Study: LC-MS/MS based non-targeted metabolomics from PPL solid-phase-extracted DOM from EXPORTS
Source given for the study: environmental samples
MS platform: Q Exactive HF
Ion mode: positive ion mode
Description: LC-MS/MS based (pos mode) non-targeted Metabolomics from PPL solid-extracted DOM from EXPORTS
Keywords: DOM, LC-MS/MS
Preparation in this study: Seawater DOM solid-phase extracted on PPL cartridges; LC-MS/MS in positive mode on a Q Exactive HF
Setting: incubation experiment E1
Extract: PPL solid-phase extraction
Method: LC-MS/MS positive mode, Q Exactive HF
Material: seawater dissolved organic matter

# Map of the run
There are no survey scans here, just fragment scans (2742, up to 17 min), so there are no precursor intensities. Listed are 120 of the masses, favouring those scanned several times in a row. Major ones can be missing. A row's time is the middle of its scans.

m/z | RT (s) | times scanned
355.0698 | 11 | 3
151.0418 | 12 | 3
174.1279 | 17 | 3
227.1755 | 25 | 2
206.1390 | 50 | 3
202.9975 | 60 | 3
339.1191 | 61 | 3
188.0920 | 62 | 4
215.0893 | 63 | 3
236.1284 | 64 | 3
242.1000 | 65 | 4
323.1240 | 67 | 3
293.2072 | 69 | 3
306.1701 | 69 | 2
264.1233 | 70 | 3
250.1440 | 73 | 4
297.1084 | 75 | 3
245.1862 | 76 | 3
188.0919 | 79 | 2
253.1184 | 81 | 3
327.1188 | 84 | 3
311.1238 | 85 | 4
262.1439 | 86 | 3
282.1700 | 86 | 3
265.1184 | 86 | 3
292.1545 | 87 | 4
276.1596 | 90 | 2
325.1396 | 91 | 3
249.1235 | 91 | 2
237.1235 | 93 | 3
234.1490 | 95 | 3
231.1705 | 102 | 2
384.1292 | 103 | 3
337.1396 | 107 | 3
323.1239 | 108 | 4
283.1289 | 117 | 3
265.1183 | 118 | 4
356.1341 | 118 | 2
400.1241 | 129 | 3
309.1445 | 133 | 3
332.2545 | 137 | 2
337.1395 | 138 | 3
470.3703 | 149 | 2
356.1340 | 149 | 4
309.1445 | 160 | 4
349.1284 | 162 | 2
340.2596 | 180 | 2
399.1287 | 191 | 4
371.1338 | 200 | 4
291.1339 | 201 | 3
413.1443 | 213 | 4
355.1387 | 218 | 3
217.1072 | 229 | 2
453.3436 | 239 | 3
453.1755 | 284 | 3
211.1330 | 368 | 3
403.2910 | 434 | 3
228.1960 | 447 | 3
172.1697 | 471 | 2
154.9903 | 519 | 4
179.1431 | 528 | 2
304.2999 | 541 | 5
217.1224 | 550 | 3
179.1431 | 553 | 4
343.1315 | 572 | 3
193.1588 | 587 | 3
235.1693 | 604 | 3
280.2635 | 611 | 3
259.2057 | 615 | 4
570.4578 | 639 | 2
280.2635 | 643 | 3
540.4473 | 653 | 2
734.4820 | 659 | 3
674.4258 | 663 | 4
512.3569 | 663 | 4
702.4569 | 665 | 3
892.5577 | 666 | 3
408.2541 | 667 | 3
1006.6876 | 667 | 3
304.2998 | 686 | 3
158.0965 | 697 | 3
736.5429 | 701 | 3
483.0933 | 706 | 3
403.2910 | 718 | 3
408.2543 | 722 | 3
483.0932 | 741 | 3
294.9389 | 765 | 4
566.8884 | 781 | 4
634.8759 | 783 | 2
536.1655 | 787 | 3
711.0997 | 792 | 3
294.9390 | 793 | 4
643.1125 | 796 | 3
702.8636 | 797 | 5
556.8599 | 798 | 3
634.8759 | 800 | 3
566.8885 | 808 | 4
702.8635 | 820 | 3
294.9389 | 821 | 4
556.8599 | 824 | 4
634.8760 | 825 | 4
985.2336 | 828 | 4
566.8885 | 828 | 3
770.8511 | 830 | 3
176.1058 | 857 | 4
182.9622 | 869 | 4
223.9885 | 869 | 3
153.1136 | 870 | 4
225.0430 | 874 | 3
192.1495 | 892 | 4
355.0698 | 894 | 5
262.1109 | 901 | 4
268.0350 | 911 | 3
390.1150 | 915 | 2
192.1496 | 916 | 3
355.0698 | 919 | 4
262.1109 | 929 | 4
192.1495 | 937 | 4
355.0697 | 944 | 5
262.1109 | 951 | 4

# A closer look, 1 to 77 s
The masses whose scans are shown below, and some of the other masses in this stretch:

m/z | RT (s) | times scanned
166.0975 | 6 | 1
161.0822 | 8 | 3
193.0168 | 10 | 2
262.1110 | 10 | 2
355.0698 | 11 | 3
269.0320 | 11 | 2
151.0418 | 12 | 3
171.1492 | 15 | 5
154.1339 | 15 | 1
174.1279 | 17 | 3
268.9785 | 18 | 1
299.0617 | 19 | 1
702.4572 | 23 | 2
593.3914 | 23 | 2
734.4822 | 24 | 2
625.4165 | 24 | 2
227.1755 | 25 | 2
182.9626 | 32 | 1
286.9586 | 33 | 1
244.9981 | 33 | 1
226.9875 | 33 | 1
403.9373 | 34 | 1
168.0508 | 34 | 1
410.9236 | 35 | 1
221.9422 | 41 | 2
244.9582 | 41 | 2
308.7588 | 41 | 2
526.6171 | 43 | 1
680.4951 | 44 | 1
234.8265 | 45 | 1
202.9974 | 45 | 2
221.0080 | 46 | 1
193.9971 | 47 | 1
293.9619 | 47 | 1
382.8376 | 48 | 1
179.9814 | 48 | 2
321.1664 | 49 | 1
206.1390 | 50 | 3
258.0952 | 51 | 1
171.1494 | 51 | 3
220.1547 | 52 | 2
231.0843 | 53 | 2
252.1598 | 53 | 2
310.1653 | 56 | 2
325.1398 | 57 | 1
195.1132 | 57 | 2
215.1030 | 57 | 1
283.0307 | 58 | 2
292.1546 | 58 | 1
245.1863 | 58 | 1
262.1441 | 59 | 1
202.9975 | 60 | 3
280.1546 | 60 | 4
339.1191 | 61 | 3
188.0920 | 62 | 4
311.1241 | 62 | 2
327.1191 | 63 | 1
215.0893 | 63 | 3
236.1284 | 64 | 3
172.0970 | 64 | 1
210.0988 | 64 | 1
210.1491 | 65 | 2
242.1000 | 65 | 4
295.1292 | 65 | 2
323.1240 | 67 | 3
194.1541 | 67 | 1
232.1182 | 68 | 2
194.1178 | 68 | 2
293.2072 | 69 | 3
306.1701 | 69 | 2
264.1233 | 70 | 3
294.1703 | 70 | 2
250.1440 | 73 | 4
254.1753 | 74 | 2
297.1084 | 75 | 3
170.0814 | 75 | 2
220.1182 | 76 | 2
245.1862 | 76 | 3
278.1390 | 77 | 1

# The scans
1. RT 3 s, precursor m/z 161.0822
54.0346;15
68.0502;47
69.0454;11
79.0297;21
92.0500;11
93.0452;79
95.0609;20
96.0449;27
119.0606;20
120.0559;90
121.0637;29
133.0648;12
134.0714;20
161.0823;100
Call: Composition C8H9N4+; not identified further. (p = 1.00).
Fragment ions:
- m/z 161.0823 precursor
- m/z 134.0714 C7H8N3+ loss of HCN
- m/z 133.0648 C7H7N3+•
- m/z 121.0637 C6H7N3+•
- m/z 120.0559 C6H6N3+ loss of C2H3N
- m/z 119.0606 C7H7N2+ loss of CH2N2
- m/z 95.0609 C5H7N2+ loss of C3H2N2
- m/z 93.0452 C5H5N2+ loss of C3H4N2
- m/z 92.0500 C6H6N+ loss of C2H3N3
- m/z 79.0297 C4H3N2+ loss of C4H6N2
- m/z 69.0454 C3H5N2+ loss of C5H4N2
- m/z 68.0502 C4H6N+ loss of C4H3N3
- m/z 54.0346 C3H4N+

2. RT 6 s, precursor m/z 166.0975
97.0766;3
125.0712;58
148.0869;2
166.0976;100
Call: Composition C8H12N3O+; not identified further. (p = 0.99).
Fragment ions:
- m/z 166.0976 precursor
- m/z 148.0869 C8H10N3+ loss of H2O
- m/z 125.0712 C6H9N2O+ loss of C2H3N
- m/z 97.0766 C5H9N2+ loss of C3H3NO

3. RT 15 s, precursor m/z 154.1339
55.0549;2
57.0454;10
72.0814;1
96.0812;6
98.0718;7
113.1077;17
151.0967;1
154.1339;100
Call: Composition C8H16N3+; not identified further. (p = 1.00).
Fragment ions:
- m/z 154.1339 precursor
- m/z 113.1077 C6H13N2+ loss of C2H3N
- m/z 98.0718 C4H8N3+ loss of C4H8
- m/z 96.0812 C6H10N+ loss of C2H6N2
- m/z 72.0814 C4H10N+ loss of C4H6N2
- m/z 57.0454 C2H5N2+ loss of C6H11N
- m/z 55.0549 C4H7+ loss of C4H9N3

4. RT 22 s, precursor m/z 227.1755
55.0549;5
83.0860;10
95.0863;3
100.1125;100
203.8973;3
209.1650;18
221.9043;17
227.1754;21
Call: Composition C12H23N2O2+; not identified further. (p = 0.99).
Fragment ions:
- m/z 227.1754 precursor
- m/z 209.1650 C12H21N2O+ loss of H2O
- m/z 100.1125 C6H14N+
- m/z 83.0860 C6H11+
- m/z 55.0549 C4H7+

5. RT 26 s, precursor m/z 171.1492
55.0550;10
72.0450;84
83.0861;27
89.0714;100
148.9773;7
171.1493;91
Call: Ion C9H19N2O+, likely [M+H]+ of C9H18N2O; structure open. (p = 0.90).
Fragment ions:
- m/z 171.1493 precursor
- m/z 89.0714 C3H9N2O+ loss of C6H10
- m/z 83.0861 C6H11+ loss of C3H8N2O
- m/z 72.0450 C3H6NO+ loss of C6H13N
- m/z 55.0550 C4H7+
Structure candidates for C9H18N2O [M+H]+, most likely first:
- 3-Cyclohexyl-1,1-dimethylurea, CN(C)C(=O)NC1CCCCC1 (0.14)
- something else (0.86)

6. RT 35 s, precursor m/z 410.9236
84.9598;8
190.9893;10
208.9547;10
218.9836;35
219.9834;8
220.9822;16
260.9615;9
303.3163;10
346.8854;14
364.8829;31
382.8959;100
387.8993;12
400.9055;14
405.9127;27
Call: Reads as inorganic or metal-containing ion. (p = 0.80)

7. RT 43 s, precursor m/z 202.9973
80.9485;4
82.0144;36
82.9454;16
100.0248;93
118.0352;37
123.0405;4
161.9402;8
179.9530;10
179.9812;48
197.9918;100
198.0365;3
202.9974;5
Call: Likely magnesium adduct ion: MgC4H7N2O4S+. (p = 0.50)

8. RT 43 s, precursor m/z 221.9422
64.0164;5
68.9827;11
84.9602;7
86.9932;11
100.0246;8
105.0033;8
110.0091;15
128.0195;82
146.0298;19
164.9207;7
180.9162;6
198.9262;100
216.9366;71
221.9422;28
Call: Reads as metal adduct ion. (p = 0.58)

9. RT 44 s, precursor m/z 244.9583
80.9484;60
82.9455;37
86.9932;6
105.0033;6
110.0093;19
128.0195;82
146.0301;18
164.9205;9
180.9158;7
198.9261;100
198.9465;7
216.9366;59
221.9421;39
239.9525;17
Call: Reads as inorganic or metal-containing ion. (p = 0.80)

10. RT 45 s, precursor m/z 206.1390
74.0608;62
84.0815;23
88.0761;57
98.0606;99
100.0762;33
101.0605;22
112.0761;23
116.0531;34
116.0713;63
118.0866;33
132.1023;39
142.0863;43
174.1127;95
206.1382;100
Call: Ion C9H20NO4+, likely [M+H]+ of C9H19NO4; structure open. (p = 0.77).
Fragment ions:
- m/z 206.1382 precursor
- m/z 174.1127 C8H16NO3+ loss of CH4O
- m/z 142.0863 C7H12NO2+
- m/z 132.1023 C6H14NO2+ loss of C3H6O2
- m/z 118.0866 C5H12NO2+ loss of C4H8O2
- m/z 116.0713 C5H10NO2+ loss of C4H10O2
- m/z 112.0761 C6H10NO+
- m/z 101.0605 C5H9O2+
- m/z 100.0762 C5H10NO+
- m/z 98.0606 C5H8NO+
- m/z 88.0761 C4H10NO+
- m/z 84.0815 C5H10N+
- m/z 74.0608 C3H8NO+
Structure candidates for C9H19NO4 [M+H]+, most likely first:
- 4-(dimethylamino)-2-methoxy-6-methyloxane-3,5-diol, COC1OC(C)C(O)C(N(C)C)C1O (0.18)
- something else (0.82)

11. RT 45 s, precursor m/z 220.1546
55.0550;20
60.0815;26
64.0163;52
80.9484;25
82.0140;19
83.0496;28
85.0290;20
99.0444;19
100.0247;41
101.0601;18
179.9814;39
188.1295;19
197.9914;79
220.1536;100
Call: Composition C10H22NO4+; not identified further. (p = 0.94).
Fragment ions:
- m/z 220.1536 precursor
- m/z 188.1295 C9H18NO3+ loss of CH4O
- m/z 101.0601 C5H9O2+
- m/z 99.0444 C5H7O2+
- m/z 85.0290 C4H5O2+
- m/z 83.0496 C5H7O+
- m/z 60.0815 C3H10N+
- m/z 55.0550 C4H7+
Structure candidates for C10H22NO4 [M]+, most likely first:
- COC1OC(C)C(O)C([N+](C)(C)C)C1O (0.28)
- COC1OC(C)C(O)C(O)C1[N+](C)(C)C (in silico) (0.04)
- something else (0.68)

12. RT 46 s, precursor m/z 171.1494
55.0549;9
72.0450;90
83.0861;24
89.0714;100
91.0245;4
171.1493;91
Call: Ion C9H19N2O+, likely [M+H]+ of C9H18N2O; structure open. (p = 0.90).
Fragment ions:
- m/z 171.1493 precursor
- m/z 89.0714 C3H9N2O+ loss of C6H10
- m/z 83.0861 C6H11+ loss of C3H8N2O
- m/z 72.0450 C3H6NO+ loss of C6H13N
- m/z 55.0549 C4H7+
Structure candidates for C9H18N2O [M+H]+, most likely first:
- 3-Cyclohexyl-1,1-dimethylurea, CN(C)C(=O)NC1CCCCC1 (0.14)
- something else (0.86)

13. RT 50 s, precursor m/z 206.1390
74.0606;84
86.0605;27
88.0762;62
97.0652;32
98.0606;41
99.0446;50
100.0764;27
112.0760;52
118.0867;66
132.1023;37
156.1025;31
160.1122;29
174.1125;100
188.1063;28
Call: Composition C9H20NO4+; not identified further. (p = 1.00).
Fragment ions:
- m/z 174.1125 C8H16NO3+ loss of CH4O
- m/z 156.1025 C8H14NO2+
- m/z 132.1023 C6H14NO2+ loss of C3H6O2
- m/z 118.0867 C5H12NO2+ loss of C4H8O2
- m/z 112.0760 C6H10NO+
- m/z 100.0764 C5H10NO+
- m/z 99.0446 C5H7O2+
- m/z 98.0606 C5H8NO+
- m/z 97.0652 C6H9O+
- m/z 88.0762 C4H10NO+
- m/z 86.0605 C4H8NO+
- m/z 74.0606 C3H8NO+

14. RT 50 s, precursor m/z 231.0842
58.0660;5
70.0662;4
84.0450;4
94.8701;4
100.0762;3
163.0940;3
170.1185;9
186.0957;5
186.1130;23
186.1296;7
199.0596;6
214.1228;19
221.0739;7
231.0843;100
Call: Mass differences fit CH4O to 199.0596. Fragments with one fitting formula: 100.0762 C5H10NO+, 84.0450 C4H6NO+. Often a marker: 84.0450 (glutamate or glutamine fragment); isomers are possible. No formula scored well. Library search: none.

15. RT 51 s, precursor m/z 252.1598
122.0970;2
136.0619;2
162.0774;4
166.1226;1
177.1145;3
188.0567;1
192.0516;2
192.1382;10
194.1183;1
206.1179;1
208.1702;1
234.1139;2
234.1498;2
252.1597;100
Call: Composition C14H22NO3+; not identified further. A better scan would help confirm this. (p = 0.95).
Fragment ions:
- m/z 252.1597 precursor
- m/z 234.1498 C14H20NO2+ loss of H2O
- m/z 208.1702 C13H22NO+ loss of CO2
- m/z 206.1179 C12H16NO2+ loss of C2H6O
- m/z 194.1183 C11H16NO2+ loss of C3H6O
- m/z 192.1382 C12H18NO+ loss of C2H4O2
- m/z 166.1226 C10H16NO+ loss of C4H6O2
- m/z 122.0970 C8H12N+

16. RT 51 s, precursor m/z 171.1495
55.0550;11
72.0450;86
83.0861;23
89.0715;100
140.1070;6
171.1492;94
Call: Ion C9H19N2O+, likely [M+H]+ of C9H18N2O; structure open. (p = 0.90).
Fragment ions:
- m/z 171.1492 precursor
- m/z 140.1070 C8H14NO+ loss of CH5N
- m/z 89.0715 C3H9N2O+ loss of C6H10
- m/z 83.0861 C6H11+ loss of C3H8N2O
- m/z 72.0450 C3H6NO+ loss of C6H13N
- m/z 55.0550 C4H7+
Structure candidates for C9H18N2O [M+H]+, most likely first:
- 3-Cyclohexyl-1,1-dimethylurea, CN(C)C(=O)NC1CCCCC1 (0.14)
- something else (0.86)

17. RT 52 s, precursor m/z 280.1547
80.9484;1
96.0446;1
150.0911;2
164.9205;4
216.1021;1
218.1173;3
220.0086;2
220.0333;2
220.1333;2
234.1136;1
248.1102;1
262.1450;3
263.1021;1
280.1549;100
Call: Best ion formula, uncertain: C15H22NO4+. (p = 0.88).
Fragment ions:
- m/z 280.1549 precursor
- m/z 262.1450 C15H20NO3+ loss of H2O
- m/z 234.1136 C13H16NO3+ loss of C2H6O
- m/z 220.1333 C13H18NO2+ loss of C2H4O2
- m/z 218.1173 C13H16NO2+ loss of C2H6O2
- m/z 216.1021 C13H14NO2+
- m/z 150.0911 C9H12NO+
- m/z 96.0446 C5H6NO+

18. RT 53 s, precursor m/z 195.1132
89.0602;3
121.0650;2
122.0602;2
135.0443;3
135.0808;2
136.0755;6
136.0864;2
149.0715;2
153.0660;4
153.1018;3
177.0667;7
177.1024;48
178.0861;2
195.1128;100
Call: Composition C10H15N2O2+; not identified further. (p = 1.00).
Fragment ions:
- m/z 195.1128 precursor
- m/z 178.0861 C10H12NO2+ loss of NH3
- m/z 177.1024 C10H13N2O+ loss of H2O
- m/z 153.1018 C8H13N2O+ loss of C2H2O
- m/z 153.0660 C7H9N2O2+ loss of C3H6
- m/z 149.0715 C8H9N2O+ loss of C2H6O
- m/z 136.0755 C8H10NO+ loss of C2H5NO
- m/z 135.0808 C9H11O+ loss of CH4N2O
- m/z 135.0443 C8H7O2+ loss of C2H8N2
- m/z 122.0602 C7H8NO+ loss of C3H7NO
Structure candidates for C10H14N2O2 [M+H]+, most likely first:
- Laccarin, CC(O)=C1C(O)=NC2C1=NCCC2C (0.11)
- something else (0.89)

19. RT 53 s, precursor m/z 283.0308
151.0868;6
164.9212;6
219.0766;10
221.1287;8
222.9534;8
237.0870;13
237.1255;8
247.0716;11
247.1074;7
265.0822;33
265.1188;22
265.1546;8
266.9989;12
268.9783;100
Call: Reads as inorganic or metal-containing ion. A better scan would help confirm this. (p = 0.78)

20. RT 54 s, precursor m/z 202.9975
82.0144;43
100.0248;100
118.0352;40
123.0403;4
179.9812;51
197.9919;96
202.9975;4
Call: Likely magnesium adduct ion: MgC4H7N2O4S+. (p = 0.50)

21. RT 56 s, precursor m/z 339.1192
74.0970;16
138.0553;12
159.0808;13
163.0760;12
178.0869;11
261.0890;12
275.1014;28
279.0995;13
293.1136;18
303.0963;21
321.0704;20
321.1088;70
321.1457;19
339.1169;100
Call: Ion C15H19N2O7+, likely [M+H]+ of C15H18N2O7; structure open. A better scan would help confirm this. (p = 0.75).
Fragment ions:
- m/z 339.1169 precursor
- m/z 321.1088 C15H17N2O6+ loss of H2O
- m/z 293.1136 C14H17N2O5+ loss of CH2O2
- m/z 275.1014 C11H17NO7+•
- m/z 178.0869 C10H12NO2+
- m/z 163.0760 C10H11O2+
- m/z 159.0808 C11H11O+
- m/z 138.0553 C7H8NO2+
- m/z 74.0970 C4H12N+
Structure candidates for C15H18N2O7 [M+H]+, most likely first:
- COc1cc(N2C(=O)NC(CCC(=O)O)C2=O)cc(OC)c1OC (0.11)
- something else (0.89)

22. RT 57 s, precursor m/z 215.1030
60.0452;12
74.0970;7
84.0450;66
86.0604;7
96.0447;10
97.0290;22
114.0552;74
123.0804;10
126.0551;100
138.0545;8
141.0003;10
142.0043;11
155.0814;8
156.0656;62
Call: Composition C9H15N2O4+; not identified further. (p = 0.99).
Fragment ions:
- m/z 156.0656 C7H10NO3+ loss of C2H5NO
- m/z 155.0814 C7H11N2O2+ loss of C2H4O2
- m/z 138.0545 C7H8NO2+ loss of C2H7NO2
- m/z 126.0551 C6H8NO2+ loss of C3H7NO2
- m/z 123.0804 C8H11O+ loss of CH4N2O3
- m/z 114.0552 C5H8NO2+
- m/z 97.0290 C5H5O2+
- m/z 96.0447 C5H6NO+
- m/z 86.0604 C4H8NO+
- m/z 84.0450 C4H6NO+
- m/z 74.0970 C4H12N+
- m/z 60.0452 C2H6NO+

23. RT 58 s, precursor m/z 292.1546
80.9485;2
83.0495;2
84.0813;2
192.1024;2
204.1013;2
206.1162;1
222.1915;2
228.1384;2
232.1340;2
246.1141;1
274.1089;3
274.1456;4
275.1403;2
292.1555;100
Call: Ion C16H22NO4+, likely [M+H]+ of C16H21NO4; structure open.

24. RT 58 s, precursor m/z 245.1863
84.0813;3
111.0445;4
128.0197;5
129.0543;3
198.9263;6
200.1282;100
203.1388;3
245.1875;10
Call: Best ion formula, uncertain: C12H25N2O3+. (p = 0.51).
Fragment ions:
- m/z 245.1875 precursor
- m/z 200.1282 C10H18NO3+ loss of C2H7N

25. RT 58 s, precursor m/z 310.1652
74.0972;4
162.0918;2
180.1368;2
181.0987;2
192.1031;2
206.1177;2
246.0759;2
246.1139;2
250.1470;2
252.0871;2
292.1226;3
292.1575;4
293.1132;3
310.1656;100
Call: Best ion formula, uncertain: C16H24NO5+. A better scan would help confirm this.

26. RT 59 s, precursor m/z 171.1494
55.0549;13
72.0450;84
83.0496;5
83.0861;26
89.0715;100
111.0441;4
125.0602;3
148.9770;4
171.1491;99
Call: Ion C9H19N2O+, likely [M+H]+ of C9H18N2O; structure open. (p = 0.90).
Fragment ions:
- m/z 171.1491 precursor
- m/z 89.0715 C3H9N2O+ loss of C6H10
- m/z 83.0861 C6H11+ loss of C3H8N2O
- m/z 83.0496 C5H7O+ loss of C4H12N2
- m/z 72.0450 C3H6NO+ loss of C6H13N
- m/z 55.0549 C4H7+
Structure candidates for C9H18N2O [M+H]+, most likely first:
- 3-Cyclohexyl-1,1-dimethylurea, CN(C)C(=O)NC1CCCCC1 (0.14)
- something else (0.86)

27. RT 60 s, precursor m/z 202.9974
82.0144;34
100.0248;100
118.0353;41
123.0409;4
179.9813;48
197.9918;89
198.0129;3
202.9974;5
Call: Likely magnesium adduct ion: MgC4H7N2O4S+. (p = 0.50)

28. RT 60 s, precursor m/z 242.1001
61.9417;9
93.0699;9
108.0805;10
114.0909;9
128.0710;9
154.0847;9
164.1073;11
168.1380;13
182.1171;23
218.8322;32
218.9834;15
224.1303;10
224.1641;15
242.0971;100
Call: Composition C9H17NNaO5+; not identified further. Another ion of the same compound would help confirm this.

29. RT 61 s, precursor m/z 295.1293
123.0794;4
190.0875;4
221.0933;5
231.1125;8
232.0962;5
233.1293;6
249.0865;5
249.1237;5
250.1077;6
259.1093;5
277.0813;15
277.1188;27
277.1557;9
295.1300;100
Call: Best ion formula, uncertain: C14H19N2O5+. (p = 0.69).
Fragment ions:
- m/z 295.1300 precursor
- m/z 277.1188 C14H17N2O4+ loss of H2O
- m/z 259.1093 C14H15N2O3+ loss of 2 H2O
- m/z 250.1077 C13H16NO4+ loss of CH3NO
- m/z 249.1237 C13H17N2O3+ loss of CH2O2
- m/z 233.1293 C13H17N2O2+ loss of CH2O3
- m/z 231.1125 C13H15N2O2+ loss of CH2O2 + H2O
- m/z 221.0933 C11H13N2O3+ loss of C3H6O2
- m/z 190.0875 C11H12NO2+

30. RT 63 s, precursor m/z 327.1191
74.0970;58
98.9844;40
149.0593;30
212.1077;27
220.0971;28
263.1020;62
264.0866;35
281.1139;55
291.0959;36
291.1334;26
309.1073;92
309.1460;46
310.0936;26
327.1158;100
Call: Best ion formula, uncertain: C14H19N2O7+.

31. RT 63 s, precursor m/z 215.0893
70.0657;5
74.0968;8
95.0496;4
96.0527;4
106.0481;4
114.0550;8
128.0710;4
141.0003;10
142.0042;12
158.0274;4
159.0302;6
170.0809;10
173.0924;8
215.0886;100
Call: Fragments with one fitting formula: 173.0924 C7H13N2O3+, 70.0657 C4H8N+. Often a marker: 70.0657 (proline immonium); isomers are possible. No formula scored well. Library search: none.

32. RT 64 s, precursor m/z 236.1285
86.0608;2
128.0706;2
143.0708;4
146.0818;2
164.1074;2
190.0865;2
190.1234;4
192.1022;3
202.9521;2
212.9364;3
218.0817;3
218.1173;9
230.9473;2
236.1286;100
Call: Ion C13H18NO3+, likely [M+H]+ of C13H17NO3; structure open. (p = 0.72).
Fragment ions:
- m/z 236.1286 precursor
- m/z 218.1173 C13H16NO2+ loss of H2O
- m/z 192.1022 C11H14NO2+ loss of C2H4O
- m/z 190.1234 C12H16NO+ loss of CH2O2
- m/z 190.0865 C11H12NO2+ loss of C2H6O
- m/z 164.1074 C10H14NO+ loss of C3H4O2
- m/z 146.0818 C6H12NO3+ loss of C7H6
- m/z 143.0708 C7H11O3+ loss of C6H7N
- m/z 128.0706 C6H10NO2+
- m/z 86.0608 C4H8NO+

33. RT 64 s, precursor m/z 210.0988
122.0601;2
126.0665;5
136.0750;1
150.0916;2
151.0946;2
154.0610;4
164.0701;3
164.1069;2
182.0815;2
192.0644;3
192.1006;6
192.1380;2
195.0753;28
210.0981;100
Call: Ion C8H12N5O2+, likely [M+H]+ of C8H11N5O2; structure open. (p = 0.94). Likely class: Imidazopyrimidines.
Fragment ions:
- m/z 210.0981 precursor
- m/z 195.0753 C7H9N5O2+•
- m/z 164.0701 C7H8N4O+•
- m/z 154.0610 C6H8N3O2+ loss of C2H4N2
- m/z 126.0665 C5H8N3O+ loss of C3H4N2O
Structure candidates for C8H11N5O2 [M+H]+, most likely first:
- 8-hydroxy-6-imino-1,3,9-trimethylpurin-2-one, Cn1c(=N)c2nc(O)n(C)c2n(C)c1=O (0.08)
- 2-amino-6-methoxy-7,9-dimethylpurin-8-one, COc1nc(N)nc2c1n(C)c(=O)n2C (0.06)
- 8-Aminocaffeine, Cn1c(=O)c2c(nc(N)n2C)n(C)c1=O (0.04)
- Cn1c(=O)c2c(nc(O)n2C)n(C)c1=N (in silico) (0.03)
- something else (0.79)

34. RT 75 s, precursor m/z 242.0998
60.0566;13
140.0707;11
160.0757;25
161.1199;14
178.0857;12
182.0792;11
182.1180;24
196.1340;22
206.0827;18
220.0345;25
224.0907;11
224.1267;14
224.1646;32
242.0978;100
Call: Mass differences fit H2O to 224.0907, C2H4O2 to 182.0792. No formula scored well. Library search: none.

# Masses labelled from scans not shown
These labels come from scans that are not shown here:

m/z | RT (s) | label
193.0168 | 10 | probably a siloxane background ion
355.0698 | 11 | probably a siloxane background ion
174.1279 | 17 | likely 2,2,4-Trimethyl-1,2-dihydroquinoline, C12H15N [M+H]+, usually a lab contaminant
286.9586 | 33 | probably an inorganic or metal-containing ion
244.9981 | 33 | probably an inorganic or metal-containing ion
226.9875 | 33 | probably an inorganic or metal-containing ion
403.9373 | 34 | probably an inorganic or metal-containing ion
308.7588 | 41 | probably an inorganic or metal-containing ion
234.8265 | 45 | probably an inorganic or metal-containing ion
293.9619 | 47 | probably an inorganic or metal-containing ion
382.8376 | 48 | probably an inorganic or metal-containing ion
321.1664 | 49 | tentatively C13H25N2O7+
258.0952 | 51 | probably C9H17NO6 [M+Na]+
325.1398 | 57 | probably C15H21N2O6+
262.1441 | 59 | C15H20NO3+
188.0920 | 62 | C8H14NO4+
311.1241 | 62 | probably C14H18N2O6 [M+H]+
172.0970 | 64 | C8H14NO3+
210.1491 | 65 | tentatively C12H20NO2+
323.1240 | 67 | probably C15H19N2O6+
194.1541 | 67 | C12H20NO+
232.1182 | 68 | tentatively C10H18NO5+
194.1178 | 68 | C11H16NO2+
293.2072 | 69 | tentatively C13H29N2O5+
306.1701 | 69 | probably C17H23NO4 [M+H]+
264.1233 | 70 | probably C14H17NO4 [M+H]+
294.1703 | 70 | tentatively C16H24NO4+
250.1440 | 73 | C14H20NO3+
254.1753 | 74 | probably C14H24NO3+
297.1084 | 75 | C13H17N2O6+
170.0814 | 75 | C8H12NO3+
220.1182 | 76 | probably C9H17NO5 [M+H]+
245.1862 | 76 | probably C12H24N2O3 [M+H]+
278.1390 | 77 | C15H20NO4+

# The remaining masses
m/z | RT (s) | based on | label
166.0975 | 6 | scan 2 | C8H12N3O+
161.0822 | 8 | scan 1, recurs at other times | C8H9N4+ (perhaps background, or a peak's tail)
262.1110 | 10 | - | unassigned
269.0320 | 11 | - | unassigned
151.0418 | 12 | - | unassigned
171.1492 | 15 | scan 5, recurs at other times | probably C9H18N2O [M+H]+ (perhaps background, or a peak's tail)
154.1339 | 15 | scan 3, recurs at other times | C8H16N3+ (perhaps background, or a peak's tail)
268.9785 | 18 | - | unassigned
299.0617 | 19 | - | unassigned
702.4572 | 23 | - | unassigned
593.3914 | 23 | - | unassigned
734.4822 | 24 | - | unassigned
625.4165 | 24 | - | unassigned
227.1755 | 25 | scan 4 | C12H23N2O2+
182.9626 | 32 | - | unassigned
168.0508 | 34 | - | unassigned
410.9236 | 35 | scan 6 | probably an inorganic or metal-containing ion
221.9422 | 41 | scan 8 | probably a metal adduct ion
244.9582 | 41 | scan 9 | probably an inorganic or metal-containing ion
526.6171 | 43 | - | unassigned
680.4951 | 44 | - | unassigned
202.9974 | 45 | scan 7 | probably a magnesium adduct ion
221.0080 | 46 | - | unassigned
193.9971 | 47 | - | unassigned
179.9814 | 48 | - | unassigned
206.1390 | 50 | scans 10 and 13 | probably C9H19NO4 [M+H]+
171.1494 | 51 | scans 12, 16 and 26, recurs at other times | probably C9H18N2O [M+H]+ (perhaps background, or a peak's tail)
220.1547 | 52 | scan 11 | C10H22NO4+
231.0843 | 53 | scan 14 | unassigned
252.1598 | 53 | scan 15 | probably C14H22NO3+
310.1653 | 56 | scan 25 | tentatively C16H24NO5+
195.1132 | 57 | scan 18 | C10H15N2O2+
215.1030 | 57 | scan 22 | C9H15N2O4+
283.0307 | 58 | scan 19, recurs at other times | probably an inorganic or metal-containing ion (perhaps background, or a peak's tail)
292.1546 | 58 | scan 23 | probably C16H21NO4 [M+H]+
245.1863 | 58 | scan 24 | tentatively C12H25N2O3+
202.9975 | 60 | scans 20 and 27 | probably a magnesium adduct ion
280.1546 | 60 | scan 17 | tentatively C15H22NO4+
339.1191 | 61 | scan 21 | probably C15H18N2O7 [M+H]+
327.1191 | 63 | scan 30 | tentatively C14H19N2O7+
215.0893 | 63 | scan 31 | unassigned
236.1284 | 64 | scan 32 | probably C13H17NO3 [M+H]+
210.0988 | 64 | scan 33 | probably C8H11N5O2 [M+H]+
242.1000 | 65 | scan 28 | probably C9H17NNaO5+
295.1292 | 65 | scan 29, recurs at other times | tentatively C14H19N2O5+ (perhaps background, or a peak's tail)